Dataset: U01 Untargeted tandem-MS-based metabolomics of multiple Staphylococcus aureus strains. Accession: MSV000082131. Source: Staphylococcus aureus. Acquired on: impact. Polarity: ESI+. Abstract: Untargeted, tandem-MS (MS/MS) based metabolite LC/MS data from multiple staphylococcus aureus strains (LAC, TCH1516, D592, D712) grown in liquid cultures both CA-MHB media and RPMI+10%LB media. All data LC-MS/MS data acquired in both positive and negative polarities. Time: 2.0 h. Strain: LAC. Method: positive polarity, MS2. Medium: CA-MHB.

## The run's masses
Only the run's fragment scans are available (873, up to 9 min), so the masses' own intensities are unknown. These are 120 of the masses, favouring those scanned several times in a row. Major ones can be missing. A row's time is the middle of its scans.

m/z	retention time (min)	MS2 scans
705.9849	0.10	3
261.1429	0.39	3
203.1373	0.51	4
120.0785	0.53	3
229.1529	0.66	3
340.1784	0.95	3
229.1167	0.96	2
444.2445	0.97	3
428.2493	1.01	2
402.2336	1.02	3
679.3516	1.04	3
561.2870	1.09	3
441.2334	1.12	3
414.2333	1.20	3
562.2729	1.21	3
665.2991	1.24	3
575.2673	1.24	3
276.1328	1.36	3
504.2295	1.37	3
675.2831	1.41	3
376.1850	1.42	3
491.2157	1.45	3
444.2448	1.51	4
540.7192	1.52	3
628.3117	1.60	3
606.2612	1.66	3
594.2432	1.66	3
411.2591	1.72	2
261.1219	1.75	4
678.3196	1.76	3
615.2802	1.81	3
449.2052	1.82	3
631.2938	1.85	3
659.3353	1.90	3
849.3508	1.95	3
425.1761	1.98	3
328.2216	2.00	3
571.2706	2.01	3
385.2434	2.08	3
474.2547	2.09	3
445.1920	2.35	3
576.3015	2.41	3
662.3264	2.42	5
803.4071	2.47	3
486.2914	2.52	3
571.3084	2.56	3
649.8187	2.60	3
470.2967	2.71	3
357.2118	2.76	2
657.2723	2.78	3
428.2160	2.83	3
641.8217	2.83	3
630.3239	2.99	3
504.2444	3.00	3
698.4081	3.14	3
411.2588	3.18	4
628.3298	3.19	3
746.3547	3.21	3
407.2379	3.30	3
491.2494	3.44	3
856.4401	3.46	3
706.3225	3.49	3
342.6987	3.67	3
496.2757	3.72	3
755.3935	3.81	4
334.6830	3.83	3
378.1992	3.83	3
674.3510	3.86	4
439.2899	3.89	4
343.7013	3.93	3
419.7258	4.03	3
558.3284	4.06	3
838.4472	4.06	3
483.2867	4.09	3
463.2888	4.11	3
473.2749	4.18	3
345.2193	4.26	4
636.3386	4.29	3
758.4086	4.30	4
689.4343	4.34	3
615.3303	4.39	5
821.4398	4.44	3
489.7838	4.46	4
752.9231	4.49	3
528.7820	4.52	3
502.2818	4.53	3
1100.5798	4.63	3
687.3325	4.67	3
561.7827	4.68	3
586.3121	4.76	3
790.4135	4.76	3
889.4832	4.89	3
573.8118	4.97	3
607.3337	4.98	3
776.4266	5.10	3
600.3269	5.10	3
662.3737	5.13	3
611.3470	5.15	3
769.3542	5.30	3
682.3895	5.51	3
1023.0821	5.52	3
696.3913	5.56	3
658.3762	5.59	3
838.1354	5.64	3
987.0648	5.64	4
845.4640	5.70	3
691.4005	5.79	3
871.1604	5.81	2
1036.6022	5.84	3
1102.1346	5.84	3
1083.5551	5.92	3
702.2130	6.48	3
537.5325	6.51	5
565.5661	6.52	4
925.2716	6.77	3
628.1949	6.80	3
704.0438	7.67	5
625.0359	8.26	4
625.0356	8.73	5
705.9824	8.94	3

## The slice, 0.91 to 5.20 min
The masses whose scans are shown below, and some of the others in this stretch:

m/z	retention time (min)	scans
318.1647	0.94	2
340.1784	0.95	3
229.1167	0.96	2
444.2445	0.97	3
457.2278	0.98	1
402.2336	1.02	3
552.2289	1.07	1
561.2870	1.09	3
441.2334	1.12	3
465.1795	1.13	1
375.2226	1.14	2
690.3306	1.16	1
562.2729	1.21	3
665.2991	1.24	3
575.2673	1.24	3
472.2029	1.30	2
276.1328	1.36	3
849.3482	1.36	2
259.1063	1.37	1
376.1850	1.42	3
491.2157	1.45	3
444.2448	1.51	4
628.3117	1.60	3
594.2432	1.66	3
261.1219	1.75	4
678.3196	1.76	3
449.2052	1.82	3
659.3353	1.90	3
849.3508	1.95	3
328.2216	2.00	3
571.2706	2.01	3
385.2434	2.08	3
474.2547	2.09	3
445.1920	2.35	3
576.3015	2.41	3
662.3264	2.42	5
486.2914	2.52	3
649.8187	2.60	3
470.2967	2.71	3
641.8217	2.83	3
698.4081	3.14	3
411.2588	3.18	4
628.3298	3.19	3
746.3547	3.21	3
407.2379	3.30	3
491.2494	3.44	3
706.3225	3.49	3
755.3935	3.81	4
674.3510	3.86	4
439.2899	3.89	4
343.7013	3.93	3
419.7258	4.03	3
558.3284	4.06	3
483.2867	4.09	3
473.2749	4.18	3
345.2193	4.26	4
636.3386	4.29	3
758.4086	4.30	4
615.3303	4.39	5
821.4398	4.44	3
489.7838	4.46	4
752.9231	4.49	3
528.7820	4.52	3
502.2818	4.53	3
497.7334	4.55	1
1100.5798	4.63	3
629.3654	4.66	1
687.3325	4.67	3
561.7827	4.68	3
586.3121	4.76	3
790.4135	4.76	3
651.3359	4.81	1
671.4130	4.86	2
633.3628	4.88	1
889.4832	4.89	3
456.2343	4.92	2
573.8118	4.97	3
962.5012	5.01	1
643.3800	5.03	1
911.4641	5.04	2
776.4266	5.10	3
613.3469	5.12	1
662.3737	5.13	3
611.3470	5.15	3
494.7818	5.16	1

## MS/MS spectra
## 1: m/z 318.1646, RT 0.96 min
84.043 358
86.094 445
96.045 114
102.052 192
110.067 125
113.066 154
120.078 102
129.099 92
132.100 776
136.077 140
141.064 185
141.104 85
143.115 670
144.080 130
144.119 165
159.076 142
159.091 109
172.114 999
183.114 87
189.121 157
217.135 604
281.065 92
Ion C13H24N3O6+, likely [M+H]+ of C13H23N3O6; structure open. Some main peaks are unassigned, so the spectrum may be mixed.

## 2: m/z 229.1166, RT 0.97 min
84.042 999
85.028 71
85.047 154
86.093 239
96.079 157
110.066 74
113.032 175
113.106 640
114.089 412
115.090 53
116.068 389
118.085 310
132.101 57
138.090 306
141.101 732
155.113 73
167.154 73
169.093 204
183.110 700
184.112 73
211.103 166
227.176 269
Ion formula C10H17N2O4+; adduct and structure open. This scan alone may not settle the call.

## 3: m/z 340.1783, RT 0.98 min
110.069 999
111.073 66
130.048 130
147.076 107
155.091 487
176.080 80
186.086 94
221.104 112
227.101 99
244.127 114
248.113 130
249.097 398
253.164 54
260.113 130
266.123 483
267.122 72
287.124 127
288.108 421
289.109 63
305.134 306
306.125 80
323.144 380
Reads as metal adduct ion. (p = 0.62)

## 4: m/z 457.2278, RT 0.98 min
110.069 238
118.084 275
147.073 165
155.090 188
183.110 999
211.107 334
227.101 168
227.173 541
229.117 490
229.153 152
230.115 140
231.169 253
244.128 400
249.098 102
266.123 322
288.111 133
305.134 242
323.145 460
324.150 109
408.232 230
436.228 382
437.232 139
Ion formula probably C20H33N4O8+. This ion alone may not settle the call. (p = 0.78).
Peak formulas, by exact mass:
  m/z 110.069 C5H8N3+
  m/z 183.110 C9H15N2O2+
  m/z 211.107 C10H15N2O3+
  m/z 227.101 C10H15N2O4+
  m/z 227.173 C12H23N2O2+
  m/z 229.117 C10H17N2O4+
  m/z 229.153 C11H21N2O3+
  m/z 231.169 C11H23N2O3+
  m/z 244.128 C10H18N3O4+
  m/z 266.123 C10H20NO7+ loss of C10H13N3O
  m/z 305.134 C12H21N2O7+ loss of C8H12N2O

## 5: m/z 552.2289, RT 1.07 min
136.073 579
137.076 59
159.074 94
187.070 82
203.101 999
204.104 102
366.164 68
Tentatively CC(NC(=O)C(N)CC(=O)O)C(=O)NC(Cc1ccc(O)cc1)C(=O)N1CCCC1C(=O)NC(CO)C(=O)O or a related isomer (C24H33N5O10, [M+H]+). (p = 0.55). Class: Polypeptides.
Peak formulas, by exact mass:
  m/z 187.070 C7H11N2O4+
  m/z 203.101 C8H15N2O4+
  m/z 366.164 C17H24N3O6+ loss of C7H10N2O4

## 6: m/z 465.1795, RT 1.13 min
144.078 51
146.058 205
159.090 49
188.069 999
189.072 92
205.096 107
Ion formula probably C21H29N4O6S+. (p = 0.61).
Chance of each structure for C21H28N4O6S [M+H]+:
  CSCCC(NC(=O)C(N)CCC(=O)O)C(=O)NC(Cc1c[nH]c2ccccc12)C(=O)O (0.15)
  CSCCC(N)C(=O)NC(CCC(=O)O)C(=O)NC(Cc1c[nH]c2ccccc12)C(=O)O (0.10)
  not listed (0.75)
Peak formulas, by exact mass:
  m/z 159.090 C10H11N2+
  m/z 188.069 C11H10NO2+
  m/z 205.096 C11H13N2O2+

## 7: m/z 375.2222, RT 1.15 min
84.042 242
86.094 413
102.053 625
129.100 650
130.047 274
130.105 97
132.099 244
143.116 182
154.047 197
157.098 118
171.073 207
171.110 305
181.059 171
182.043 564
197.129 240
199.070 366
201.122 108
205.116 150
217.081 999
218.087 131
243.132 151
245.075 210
Ion C16H31N4O6+, likely [M+H]+ of C16H30N4O6; structure open. (p = 0.79).
Peak formulas, by exact mass:
  m/z 181.059 C8H9N2O3+
  m/z 182.043 C8H8NO4+
  m/z 197.129 C10H17N2O2+ loss of C6H14N2O4
  m/z 199.070 C8H11N2O4+ loss of C8H20N2O2
  m/z 201.122 C9H17N2O3+ loss of C7H14N2O3
  m/z 205.116 C8H17N2O4+ loss of C8H14N2O2
  m/z 217.081 C8H13N2O5+ loss of C8H18N2O
  m/z 243.132 C11H19N2O4+ loss of C5H12N2O2
  m/z 245.075 C9H13N2O6+ loss of C7H18N2

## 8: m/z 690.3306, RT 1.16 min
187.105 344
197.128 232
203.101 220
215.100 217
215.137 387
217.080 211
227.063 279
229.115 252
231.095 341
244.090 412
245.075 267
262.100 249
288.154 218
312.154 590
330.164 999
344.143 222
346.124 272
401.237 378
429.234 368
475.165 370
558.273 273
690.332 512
Ion C28H48N7O13+, likely [M+H]+ of C28H47N7O13; structure open. (p = 0.81).
Peak formulas, by exact mass:
  m/z 197.128 C10H17N2O2+
  m/z 203.101 C8H15N2O4+
  m/z 215.137 C10H19N2O3+
  m/z 475.165 C18H27N4O11+
  m/z 690.332 C28H48N7O13+ precursor

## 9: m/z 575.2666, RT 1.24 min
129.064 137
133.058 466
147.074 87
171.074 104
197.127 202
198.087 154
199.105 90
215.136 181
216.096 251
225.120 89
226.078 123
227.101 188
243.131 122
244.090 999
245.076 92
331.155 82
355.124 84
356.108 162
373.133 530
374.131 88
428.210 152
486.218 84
Ion formula probably C23H39N6O11+. (p = 0.67).
Peak formulas, by exact mass:
  m/z 197.127 C10H17N2O2+
  m/z 198.087 C8H12N3O3+
  m/z 216.096 C8H14N3O4+
  m/z 356.108 C14H18N3O8+
  m/z 373.133 C14H21N4O8+
  m/z 374.131 C13H20N5O8+
  m/z 486.218 C20H32N5O9+ loss of C3H7NO2

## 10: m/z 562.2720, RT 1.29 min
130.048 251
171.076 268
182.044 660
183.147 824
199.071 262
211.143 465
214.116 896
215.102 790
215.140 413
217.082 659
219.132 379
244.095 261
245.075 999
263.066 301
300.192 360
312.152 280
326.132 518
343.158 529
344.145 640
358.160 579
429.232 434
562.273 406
Ion C23H40N5O11+, likely [M+H]+ of C23H39N5O11; structure open. This scan alone may not settle the call. (p = 0.75).
Peak formulas, by exact mass:
  m/z 171.076 C7H11N2O3+
  m/z 182.044 C8H8NO4+
  m/z 199.071 C8H11N2O4+
  m/z 211.143 C11H19N2O2+
  m/z 214.116 C9H16N3O3+
  m/z 215.102 C9H15N2O4+
  m/z 217.082 C8H13N2O5+
  m/z 219.132 C9H19N2O4+
  m/z 244.095 C14H14NO3+
  m/z 245.075 C9H13N2O6+
  m/z 263.066 C12H11N2O5+
  m/z 326.132 C14H20N3O6+
  m/z 344.145 C14H22N3O7+
  m/z 562.273 C23H40N5O11+ precursor

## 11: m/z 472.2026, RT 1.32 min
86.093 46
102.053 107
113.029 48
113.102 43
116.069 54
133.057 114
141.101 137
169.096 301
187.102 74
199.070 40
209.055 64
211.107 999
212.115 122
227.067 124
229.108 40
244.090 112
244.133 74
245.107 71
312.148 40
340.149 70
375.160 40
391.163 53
Ion formula probably C19H30N5O9+. (p = 0.59).
Peak formulas, by exact mass:
  m/z 141.101 C7H13N2O+
  m/z 169.096 C8H13N2O2+
  m/z 209.055 C9H9N2O4+
  m/z 211.107 C10H15N2O3+
  m/z 227.067 C9H11N2O5+
  m/z 244.090 C9H14N3O5+
  m/z 244.133 C15H18NO2+
  m/z 312.148 C9H22N5O7+ loss of C10H8O2
  m/z 340.149 C15H22N3O6+ loss of C4H8N2O3

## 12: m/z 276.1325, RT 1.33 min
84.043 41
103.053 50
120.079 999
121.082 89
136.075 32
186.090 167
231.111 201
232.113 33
Tentatively Cyclo(S-Phe-S-Gln), NC(=O)CCC1NC(=O)C(Cc2ccccc2)NC1=O or a related isomer (C14H17N3O3, [M+H]+). (p = 0.66). Class: Carboxylic acids and derivatives.
Peak formulas, by exact mass:
  m/z 84.043 C4H6NO+ loss of C10H12N2O2
  m/z 103.053 C8H7+ loss of C6H11N3O3
  m/z 186.090 C12H12NO+ loss of C2H6N2O2
  m/z 231.111 C13H15N2O2+ loss of CH3NO

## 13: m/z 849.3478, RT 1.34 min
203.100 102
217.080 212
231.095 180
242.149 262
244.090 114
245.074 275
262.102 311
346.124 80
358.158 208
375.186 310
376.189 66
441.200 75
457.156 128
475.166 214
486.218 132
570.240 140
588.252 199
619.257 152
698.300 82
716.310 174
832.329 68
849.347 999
Ion formula probably C33H53N8O18+. (p = 0.67).
Peak formulas, by exact mass:
  m/z 242.149 C11H20N3O3+
  m/z 244.090 C9H14N3O5+
  m/z 849.347 C33H53N8O18+ precursor

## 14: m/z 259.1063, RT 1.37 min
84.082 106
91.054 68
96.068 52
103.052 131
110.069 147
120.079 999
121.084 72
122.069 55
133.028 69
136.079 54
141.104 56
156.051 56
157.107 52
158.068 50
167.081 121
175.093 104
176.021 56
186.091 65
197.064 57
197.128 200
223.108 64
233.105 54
Appears at about the same time as scan 12, and the two masses fit one molecule, C14H17N3O3, as [M+H]+ there and [M+H-NH3]+ here. So this ion is probably C14H15N2O3+.
Peak formulas, by exact mass:
  m/z 91.054 C7H7+ loss of C7H8N2O3
  m/z 120.079 C8H10N+ loss of C6H5NO3
  m/z 133.028 C8H5O2+ loss of C6H10N2O
  m/z 167.081 C8H11N2O2+ loss of C6H4O
  m/z 186.091 C12H12NO+ loss of C2H3NO2

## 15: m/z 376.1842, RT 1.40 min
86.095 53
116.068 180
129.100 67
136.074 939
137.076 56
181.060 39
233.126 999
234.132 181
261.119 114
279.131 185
Tentatively Pro-Tyr-Pro, O=C(NC(Cc1ccc(O)cc1)C(=O)N1CCCC1C(=O)O)C1CCCN1 or a related isomer (C19H25N3O5, [M+H]+). (p = 0.63). Class: Polypeptides.
Peak formulas, by exact mass:
  m/z 86.095 C5H12N+
  m/z 129.100 C6H13N2O+
  m/z 136.074 C8H10NO+
  m/z 233.126 C13H17N2O2+ loss of C6H9NO3
  m/z 279.131 C14H19N2O4+ loss of C5H7NO

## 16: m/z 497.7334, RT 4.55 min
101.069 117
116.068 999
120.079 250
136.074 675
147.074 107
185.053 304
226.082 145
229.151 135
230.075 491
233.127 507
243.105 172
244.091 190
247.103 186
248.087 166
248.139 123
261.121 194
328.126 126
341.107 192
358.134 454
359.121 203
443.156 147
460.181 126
Low-mass fragments fit 147.074 C5H11N2O3+.

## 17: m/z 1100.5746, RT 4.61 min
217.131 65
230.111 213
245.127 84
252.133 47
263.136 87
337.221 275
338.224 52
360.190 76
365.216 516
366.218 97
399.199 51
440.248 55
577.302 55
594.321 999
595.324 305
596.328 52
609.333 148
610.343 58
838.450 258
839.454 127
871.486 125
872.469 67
Ion formula C55H78N11O13+; adduct and structure open. (p = 0.93).
Peak formulas, by exact mass:
  m/z 245.127 C14H17N2O2+
  m/z 252.133 C12H18N3O3+

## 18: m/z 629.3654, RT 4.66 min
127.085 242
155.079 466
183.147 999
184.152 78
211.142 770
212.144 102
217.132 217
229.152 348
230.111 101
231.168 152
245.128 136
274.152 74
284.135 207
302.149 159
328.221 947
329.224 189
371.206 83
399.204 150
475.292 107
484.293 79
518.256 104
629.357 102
Tentatively CCC(C)C(NC(=O)C1CCCN1C(=O)C(Cc1ccccc1)NC(=O)C1CCCN1C(=O)CN)C(=O)NC(C(=O)O)C(C)C or a related isomer (C32H48N6O7, [M+H]+). (p = 0.52).
Chance of each structure for C32H48N6O7 [M+H]+:
  CCC(C)C(NC(=O)C1CCCN1C(=O)C(Cc1ccccc1)NC(=O)C1CCCN1C(=O)CN)C(=O)NC(C(=O)O)C(C)C (0.42)
  CC(C)CC(NC(=O)C1CCCN1C(=O)C(Cc1ccccc1)NC(=O)C1CCCN1C(=O)CN)C(=O)NC(C(=O)O)C(C)C (in silico) (0.07)
  not listed (0.51)
Peak formulas, by exact mass:
  m/z 183.147 C10H19N2O+
  m/z 211.142 C11H19N2O2+
  m/z 217.132 C13H17N2O+
  m/z 229.152 C11H21N2O3+
  m/z 231.168 C11H23N2O3+
  m/z 245.128 C14H17N2O2+
  m/z 284.135 C11H18N5O4+
  m/z 302.149 C16H20N3O3+
  m/z 328.221 C16H30N3O4+
  m/z 518.256 C25H36N5O7+ loss of C7H13N
  m/z 629.357 C32H49N6O7+ precursor

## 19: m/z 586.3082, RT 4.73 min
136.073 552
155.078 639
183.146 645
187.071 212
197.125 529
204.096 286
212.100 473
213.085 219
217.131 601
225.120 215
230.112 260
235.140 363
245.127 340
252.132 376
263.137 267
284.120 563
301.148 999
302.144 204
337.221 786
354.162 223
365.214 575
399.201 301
Ion formula probably C26H44N5O10+. This spectrum alone may not be enough to confirm it. (p = 0.71).
Peak formulas, by exact mass:
  m/z 187.071 C7H11N2O4+
  m/z 204.096 C7H14N3O4+
  m/z 212.100 C9H14N3O3+
  m/z 213.085 C9H13N2O4+
  m/z 230.112 C9H16N3O4+
  m/z 245.127 C14H17N2O2+
  m/z 252.132 C12H18N3O3+
  m/z 263.137 C14H19N2O3+
  m/z 399.201 C20H31O8+ loss of C6H13N5O2

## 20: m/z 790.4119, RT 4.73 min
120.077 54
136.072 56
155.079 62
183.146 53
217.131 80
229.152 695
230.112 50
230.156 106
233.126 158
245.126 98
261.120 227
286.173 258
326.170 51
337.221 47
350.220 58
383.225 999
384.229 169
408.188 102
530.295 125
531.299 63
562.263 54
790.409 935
Likely CCC(C)C(NC(=O)C1CCCN1C(=O)CNC(=O)C1CCCN1C(=O)C(Cc1ccccc1)NC(=O)C1CCCN1C(=O)C(N)Cc1ccc(O)cc1)C(=O)O or a close isomer (C41H55N7O9, [M+H]+). (p = 0.71).
Peak formulas, by exact mass:
  m/z 136.072 C3H10N3O3+
  m/z 350.220 C22H28N3O+
  m/z 790.409 C41H56N7O9+ precursor

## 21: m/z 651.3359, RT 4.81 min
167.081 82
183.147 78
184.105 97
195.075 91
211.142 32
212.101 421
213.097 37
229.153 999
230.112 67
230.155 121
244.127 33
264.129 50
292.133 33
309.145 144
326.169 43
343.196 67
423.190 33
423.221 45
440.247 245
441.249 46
Ion C30H47N6O10+, likely [M+H]+ of C30H46N6O10; structure open. This scan alone may not settle the call. (p = 0.89).
Peak formulas, by exact mass:
  m/z 167.081 C8H11N2O2+
  m/z 195.075 C9H11N2O3+
  m/z 229.153 C11H21N2O3+
  m/z 230.112 C9H16N3O4+
  m/z 264.129 C8H18N5O5+
  m/z 326.169 C15H24N3O5+

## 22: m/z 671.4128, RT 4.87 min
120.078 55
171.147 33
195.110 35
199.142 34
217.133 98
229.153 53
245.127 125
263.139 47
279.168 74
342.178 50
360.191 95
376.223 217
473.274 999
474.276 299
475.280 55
Tentatively CC(C)CC(NC(=O)C(Cc1ccccc1)NC(=O)C1CCCN1C(=O)C1CCCN1C(=O)C(NC(=O)C(N)C(C)C)C(C)C)C(=O)O or a related isomer (C35H54N6O7, [M+H]+). (p = 0.58).
Peak formulas, by exact mass:
  m/z 217.133 C13H17N2O+
  m/z 229.153 C11H21N2O3+
  m/z 245.127 C14H17N2O2+
  m/z 263.139 C14H19N2O3+
  m/z 279.168 C15H23N2O3+
  m/z 473.274 C25H37N4O5+ loss of C10H18N2O2

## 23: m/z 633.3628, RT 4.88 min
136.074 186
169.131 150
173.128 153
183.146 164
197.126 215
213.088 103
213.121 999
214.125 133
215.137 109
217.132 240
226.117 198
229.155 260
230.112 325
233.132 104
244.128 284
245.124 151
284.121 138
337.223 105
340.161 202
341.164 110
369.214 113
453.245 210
Ion formula probably C31H49N6O8+. This spectrum alone may not be enough to confirm it. (p = 0.55).
Peak formulas, by exact mass:
  m/z 173.128 C8H17N2O2+
  m/z 215.137 C10H19N2O3+
  m/z 217.132 C13H17N2O+
  m/z 226.117 C10H16N3O3+
  m/z 229.155 C11H21N2O3+
  m/z 230.112 C9H16N3O4+
  m/z 233.132 C18H17+
  m/z 244.128 C10H18N3O4+
  m/z 245.124 C9H17N4O4+

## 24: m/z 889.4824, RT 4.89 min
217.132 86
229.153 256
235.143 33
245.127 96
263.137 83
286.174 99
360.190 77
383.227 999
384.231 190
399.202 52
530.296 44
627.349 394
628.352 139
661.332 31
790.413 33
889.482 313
Tentatively CCC(C)C(NC(=O)C1CCCN1C(=O)CNC(=O)C1CCCN1C(=O)C(Cc1ccccc1)NC(=O)C1CCCN1C(=O)C(Cc1ccc(O)cc1)NC(=O)C(N)C(C)C)C(=O)O or a related isomer (C46H64N8O10, [M+H]+). (p = 0.51).
Chance of each structure for C46H64N8O10 [M+H]+:
  CCC(C)C(NC(=O)C1CCCN1C(=O)CNC(=O)C1CCCN1C(=O)C(Cc1ccccc1)NC(=O)C1CCCN1C(=O)C(Cc1ccc(O)cc1)NC(=O)C(N)C(C)C)C(=O)O (0.38)
  not listed (0.62)
Peak formulas, by exact mass:
  m/z 217.132 C13H17N2O+
  m/z 229.153 C11H21N2O3+
  m/z 245.127 C14H17N2O2+
  m/z 263.137 C14H19N2O3+
  m/z 889.482 C46H65N8O10+ precursor

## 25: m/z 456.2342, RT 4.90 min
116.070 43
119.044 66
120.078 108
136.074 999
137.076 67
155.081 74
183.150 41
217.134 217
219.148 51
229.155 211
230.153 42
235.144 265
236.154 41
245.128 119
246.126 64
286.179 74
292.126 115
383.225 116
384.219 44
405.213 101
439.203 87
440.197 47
Ranked ion formulas (unconfirmed): C21H34N3O8+, score 0.17.

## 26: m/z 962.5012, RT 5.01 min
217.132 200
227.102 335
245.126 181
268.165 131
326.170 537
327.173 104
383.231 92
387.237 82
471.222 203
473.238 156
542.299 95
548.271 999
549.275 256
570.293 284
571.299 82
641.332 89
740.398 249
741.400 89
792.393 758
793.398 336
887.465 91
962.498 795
Ion C48H68N9O12+, likely [M+H]+ of C48H67N9O12; structure open. (p = 0.85).
Chance of each structure for C48H67N9O12 [M+H]+:
  CC(NC(=O)C(N)C(C)C)C(=O)N1CCCC1C(=O)NC(Cc1ccccc1)C(=O)N1CCCC1C(=O)NC(CCC(=O)O)C(=O)NC(C(=O)NC(Cc1ccccc1)C(=O)NCC(=O)O)C(C)C (in silico) (0.14)
  not listed (0.86)
Peak formulas, by exact mass:
  m/z 217.132 C13H17N2O+
  m/z 268.165 C13H22N3O3+
  m/z 887.465 C46H63N8O10+ loss of C2H5NO2
  m/z 962.498 C48H68N9O12+ precursor

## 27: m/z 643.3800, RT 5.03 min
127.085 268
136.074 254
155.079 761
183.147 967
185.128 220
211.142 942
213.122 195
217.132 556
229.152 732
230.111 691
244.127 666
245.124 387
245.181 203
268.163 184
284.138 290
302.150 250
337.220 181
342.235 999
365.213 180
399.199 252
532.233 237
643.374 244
Ion C33H51N6O7+, likely [M+H]+ of C33H50N6O7; structure open. (p = 0.80).
Chance of each structure for C33H50N6O7 [M+H]+:
  CCC(C)C(NC(=O)C(NC(=O)C1CCCN1C(=O)C(Cc1ccccc1)NC(=O)C1CCCN1C(=O)CN)C(C)CC)C(=O)O (0.09)
  CCC(C)C(NC(=O)C1CCCN1C(=O)C(Cc1ccccc1)NC(=O)C1CCCN1C(=O)CN)C(=O)NC(CC(C)C)C(=O)O (0.03)
  not listed (0.88)
Peak formulas, by exact mass:
  m/z 183.147 C10H19N2O+
  m/z 185.128 C9H17N2O2+
  m/z 211.142 C11H19N2O2+
  m/z 213.122 C10H17N2O3+
  m/z 217.132 C13H17N2O+
  m/z 229.152 C11H21N2O3+
  m/z 244.127 C10H18N3O4+
  m/z 245.124 C9H17N4O4+
  m/z 284.138 C16H18N3O2+
  m/z 302.150 C16H20N3O3+
  m/z 365.213 C13H29N6O6+
  m/z 643.374 C33H51N6O7+ precursor

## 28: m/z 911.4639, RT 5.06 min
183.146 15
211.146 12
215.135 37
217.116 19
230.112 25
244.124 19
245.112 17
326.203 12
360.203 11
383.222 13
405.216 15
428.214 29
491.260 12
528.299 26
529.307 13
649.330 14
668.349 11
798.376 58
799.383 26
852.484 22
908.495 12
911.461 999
Ion C46H64N8NaO10+, likely [M+Na]+ of C46H64N8O10; structure open. (p = 0.89). Class: Carboxylic acids and derivatives. This ion alone may not settle the call.
Peak formulas, by exact mass:
  m/z 183.146 C8H20N2NaO+
  m/z 911.461 C46H64N8NaO10+ precursor

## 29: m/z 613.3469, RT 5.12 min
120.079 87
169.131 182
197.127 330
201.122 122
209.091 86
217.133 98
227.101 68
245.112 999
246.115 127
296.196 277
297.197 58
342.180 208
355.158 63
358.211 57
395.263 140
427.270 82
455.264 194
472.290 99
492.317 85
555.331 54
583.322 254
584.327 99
Ion formula probably C29H49N4O10+. (p = 0.51).
Peak formulas, by exact mass:
  m/z 197.127 C10H17N2O2+
  m/z 201.122 C9H17N2O3+
  m/z 209.091 C10H13N2O3+
  m/z 217.133 C13H17N2O+
  m/z 227.101 C10H15N2O4+
  m/z 245.112 C10H17N2O5+
  m/z 296.196 C15H26N3O3+
  m/z 358.211 C20H28N3O3+
  m/z 455.264 C24H39O8+ loss of C5H10N4O2
  m/z 472.290 C24H42NO8+ loss of C5H7N3O2
  m/z 492.317 C24H46NO9+ loss of C5H3N3O

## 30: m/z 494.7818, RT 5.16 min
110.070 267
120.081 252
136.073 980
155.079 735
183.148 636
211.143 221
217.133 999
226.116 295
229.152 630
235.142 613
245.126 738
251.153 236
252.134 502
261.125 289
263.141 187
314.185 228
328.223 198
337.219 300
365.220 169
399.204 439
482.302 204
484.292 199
Low-mass fragments fit 120.081 C8H10N+. Commonly read as 120.081 (phenylalanine immonium), though other structures fit.

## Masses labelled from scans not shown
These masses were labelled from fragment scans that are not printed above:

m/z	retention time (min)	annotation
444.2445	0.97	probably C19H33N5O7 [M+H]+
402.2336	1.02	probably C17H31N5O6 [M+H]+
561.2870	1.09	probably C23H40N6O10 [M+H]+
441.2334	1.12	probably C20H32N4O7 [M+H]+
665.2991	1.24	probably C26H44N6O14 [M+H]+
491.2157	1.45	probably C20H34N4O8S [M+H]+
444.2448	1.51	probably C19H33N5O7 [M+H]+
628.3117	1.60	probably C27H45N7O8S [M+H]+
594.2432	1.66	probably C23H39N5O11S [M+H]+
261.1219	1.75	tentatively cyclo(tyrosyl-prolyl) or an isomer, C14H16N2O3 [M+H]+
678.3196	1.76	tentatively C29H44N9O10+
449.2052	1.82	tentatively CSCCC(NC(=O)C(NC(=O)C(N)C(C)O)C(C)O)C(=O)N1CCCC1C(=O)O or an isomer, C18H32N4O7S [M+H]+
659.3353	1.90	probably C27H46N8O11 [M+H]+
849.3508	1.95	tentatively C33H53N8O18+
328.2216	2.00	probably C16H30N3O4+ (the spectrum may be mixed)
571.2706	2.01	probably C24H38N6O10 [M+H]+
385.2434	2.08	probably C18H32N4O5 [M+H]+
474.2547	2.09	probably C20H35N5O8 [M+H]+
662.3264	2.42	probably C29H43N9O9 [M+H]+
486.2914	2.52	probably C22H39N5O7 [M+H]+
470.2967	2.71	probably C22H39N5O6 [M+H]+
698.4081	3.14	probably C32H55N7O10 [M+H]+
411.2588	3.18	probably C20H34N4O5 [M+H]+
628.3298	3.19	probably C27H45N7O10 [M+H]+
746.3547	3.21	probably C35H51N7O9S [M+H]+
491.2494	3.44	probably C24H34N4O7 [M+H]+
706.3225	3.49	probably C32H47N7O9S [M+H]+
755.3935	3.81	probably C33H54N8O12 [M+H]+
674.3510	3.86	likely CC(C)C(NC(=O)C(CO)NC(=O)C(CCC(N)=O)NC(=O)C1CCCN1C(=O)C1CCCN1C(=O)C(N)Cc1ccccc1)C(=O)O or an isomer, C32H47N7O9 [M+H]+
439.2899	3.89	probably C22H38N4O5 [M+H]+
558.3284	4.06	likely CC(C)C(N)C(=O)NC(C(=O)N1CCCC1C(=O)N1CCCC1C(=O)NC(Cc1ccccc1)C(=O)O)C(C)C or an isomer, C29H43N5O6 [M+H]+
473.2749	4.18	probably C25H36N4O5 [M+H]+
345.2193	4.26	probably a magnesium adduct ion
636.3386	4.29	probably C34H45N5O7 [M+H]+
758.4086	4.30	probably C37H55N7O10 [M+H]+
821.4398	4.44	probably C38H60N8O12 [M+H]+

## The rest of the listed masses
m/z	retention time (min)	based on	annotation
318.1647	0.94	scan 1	probably C13H23N3O6 [M+H]+ (the spectrum may be mixed)
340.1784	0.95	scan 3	probably a metal adduct ion
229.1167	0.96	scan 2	probably C10H17N2O4+
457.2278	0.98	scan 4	tentatively C20H33N4O8+
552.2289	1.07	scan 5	tentatively CC(NC(=O)C(N)CC(=O)O)C(=O)NC(Cc1ccc(O)cc1)C(=O)N1CCCC1C(=O)NC(CO)C(=O)O or an isomer, C24H33N5O10 [M+H]+
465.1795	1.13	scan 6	tentatively C21H29N4O6S+
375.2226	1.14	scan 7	probably C16H30N4O6 [M+H]+
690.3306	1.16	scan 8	probably C28H47N7O13 [M+H]+
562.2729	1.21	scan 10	probably C23H39N5O11 [M+H]+
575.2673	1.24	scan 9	tentatively C23H39N6O11+
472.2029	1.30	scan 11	tentatively C19H30N5O9+
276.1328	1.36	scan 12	tentatively Cyclo(S-Phe-S-Gln) or an isomer, C14H17N3O3 [M+H]+
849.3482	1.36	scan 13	tentatively C33H53N8O18+
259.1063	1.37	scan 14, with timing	probably [M+H-NH3]+ of the molecule that gives 276.1328 (tentatively Cyclo(S-Phe-S-Gln) or an isomer)
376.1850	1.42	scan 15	tentatively Pro-Tyr-Pro or an isomer, C19H25N3O5 [M+H]+
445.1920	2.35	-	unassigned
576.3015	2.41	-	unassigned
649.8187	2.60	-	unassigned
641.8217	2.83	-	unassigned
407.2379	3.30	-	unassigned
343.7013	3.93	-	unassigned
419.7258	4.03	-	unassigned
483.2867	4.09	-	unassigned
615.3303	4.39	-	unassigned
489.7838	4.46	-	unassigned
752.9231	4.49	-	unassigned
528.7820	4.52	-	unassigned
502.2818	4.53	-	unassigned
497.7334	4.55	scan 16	unassigned
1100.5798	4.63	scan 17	C55H78N11O13+
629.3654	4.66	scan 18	tentatively CCC(C)C(NC(=O)C1CCCN1C(=O)C(Cc1ccccc1)NC(=O)C1CCCN1C(=O)CN)C(=O)NC(C(=O)O)C(C)C or an isomer, C32H48N6O7 [M+H]+
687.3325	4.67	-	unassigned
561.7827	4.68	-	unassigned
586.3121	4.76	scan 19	tentatively C26H44N5O10+
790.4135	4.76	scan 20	likely CCC(C)C(NC(=O)C1CCCN1C(=O)CNC(=O)C1CCCN1C(=O)C(Cc1ccccc1)NC(=O)C1CCCN1C(=O)C(N)Cc1ccc(O)cc1)C(=O)O or an isomer, C41H55N7O9 [M+H]+
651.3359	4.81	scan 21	probably C30H46N6O10 [M+H]+
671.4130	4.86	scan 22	tentatively CC(C)CC(NC(=O)C(Cc1ccccc1)NC(=O)C1CCCN1C(=O)C1CCCN1C(=O)C(NC(=O)C(N)C(C)C)C(C)C)C(=O)O or an isomer, C35H54N6O7 [M+H]+
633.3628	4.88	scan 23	tentatively C31H49N6O8+
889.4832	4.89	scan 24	tentatively CCC(C)C(NC(=O)C1CCCN1C(=O)CNC(=O)C1CCCN1C(=O)C(Cc1ccccc1)NC(=O)C1CCCN1C(=O)C(Cc1ccc(O)cc1)NC(=O)C(N)C(C)C)C(=O)O or an isomer, C46H64N8O10 [M+H]+
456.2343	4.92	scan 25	unassigned
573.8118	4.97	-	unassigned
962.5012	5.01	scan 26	probably C48H67N9O12 [M+H]+
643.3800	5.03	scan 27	probably C33H50N6O7 [M+H]+
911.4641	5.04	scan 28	probably C46H64N8O10 [M+Na]+
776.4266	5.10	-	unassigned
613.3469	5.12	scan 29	tentatively C29H49N4O10+
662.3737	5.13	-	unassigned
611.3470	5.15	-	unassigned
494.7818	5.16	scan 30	unassigned

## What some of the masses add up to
- At 1.36 min, 2 masses probably come from one molecule, tentatively Cyclo(S-Phe-S-Gln) or an isomer (C14H17N3O3): 276.1328 [M+H]+ and 259.1063 [M+H-NH3]+.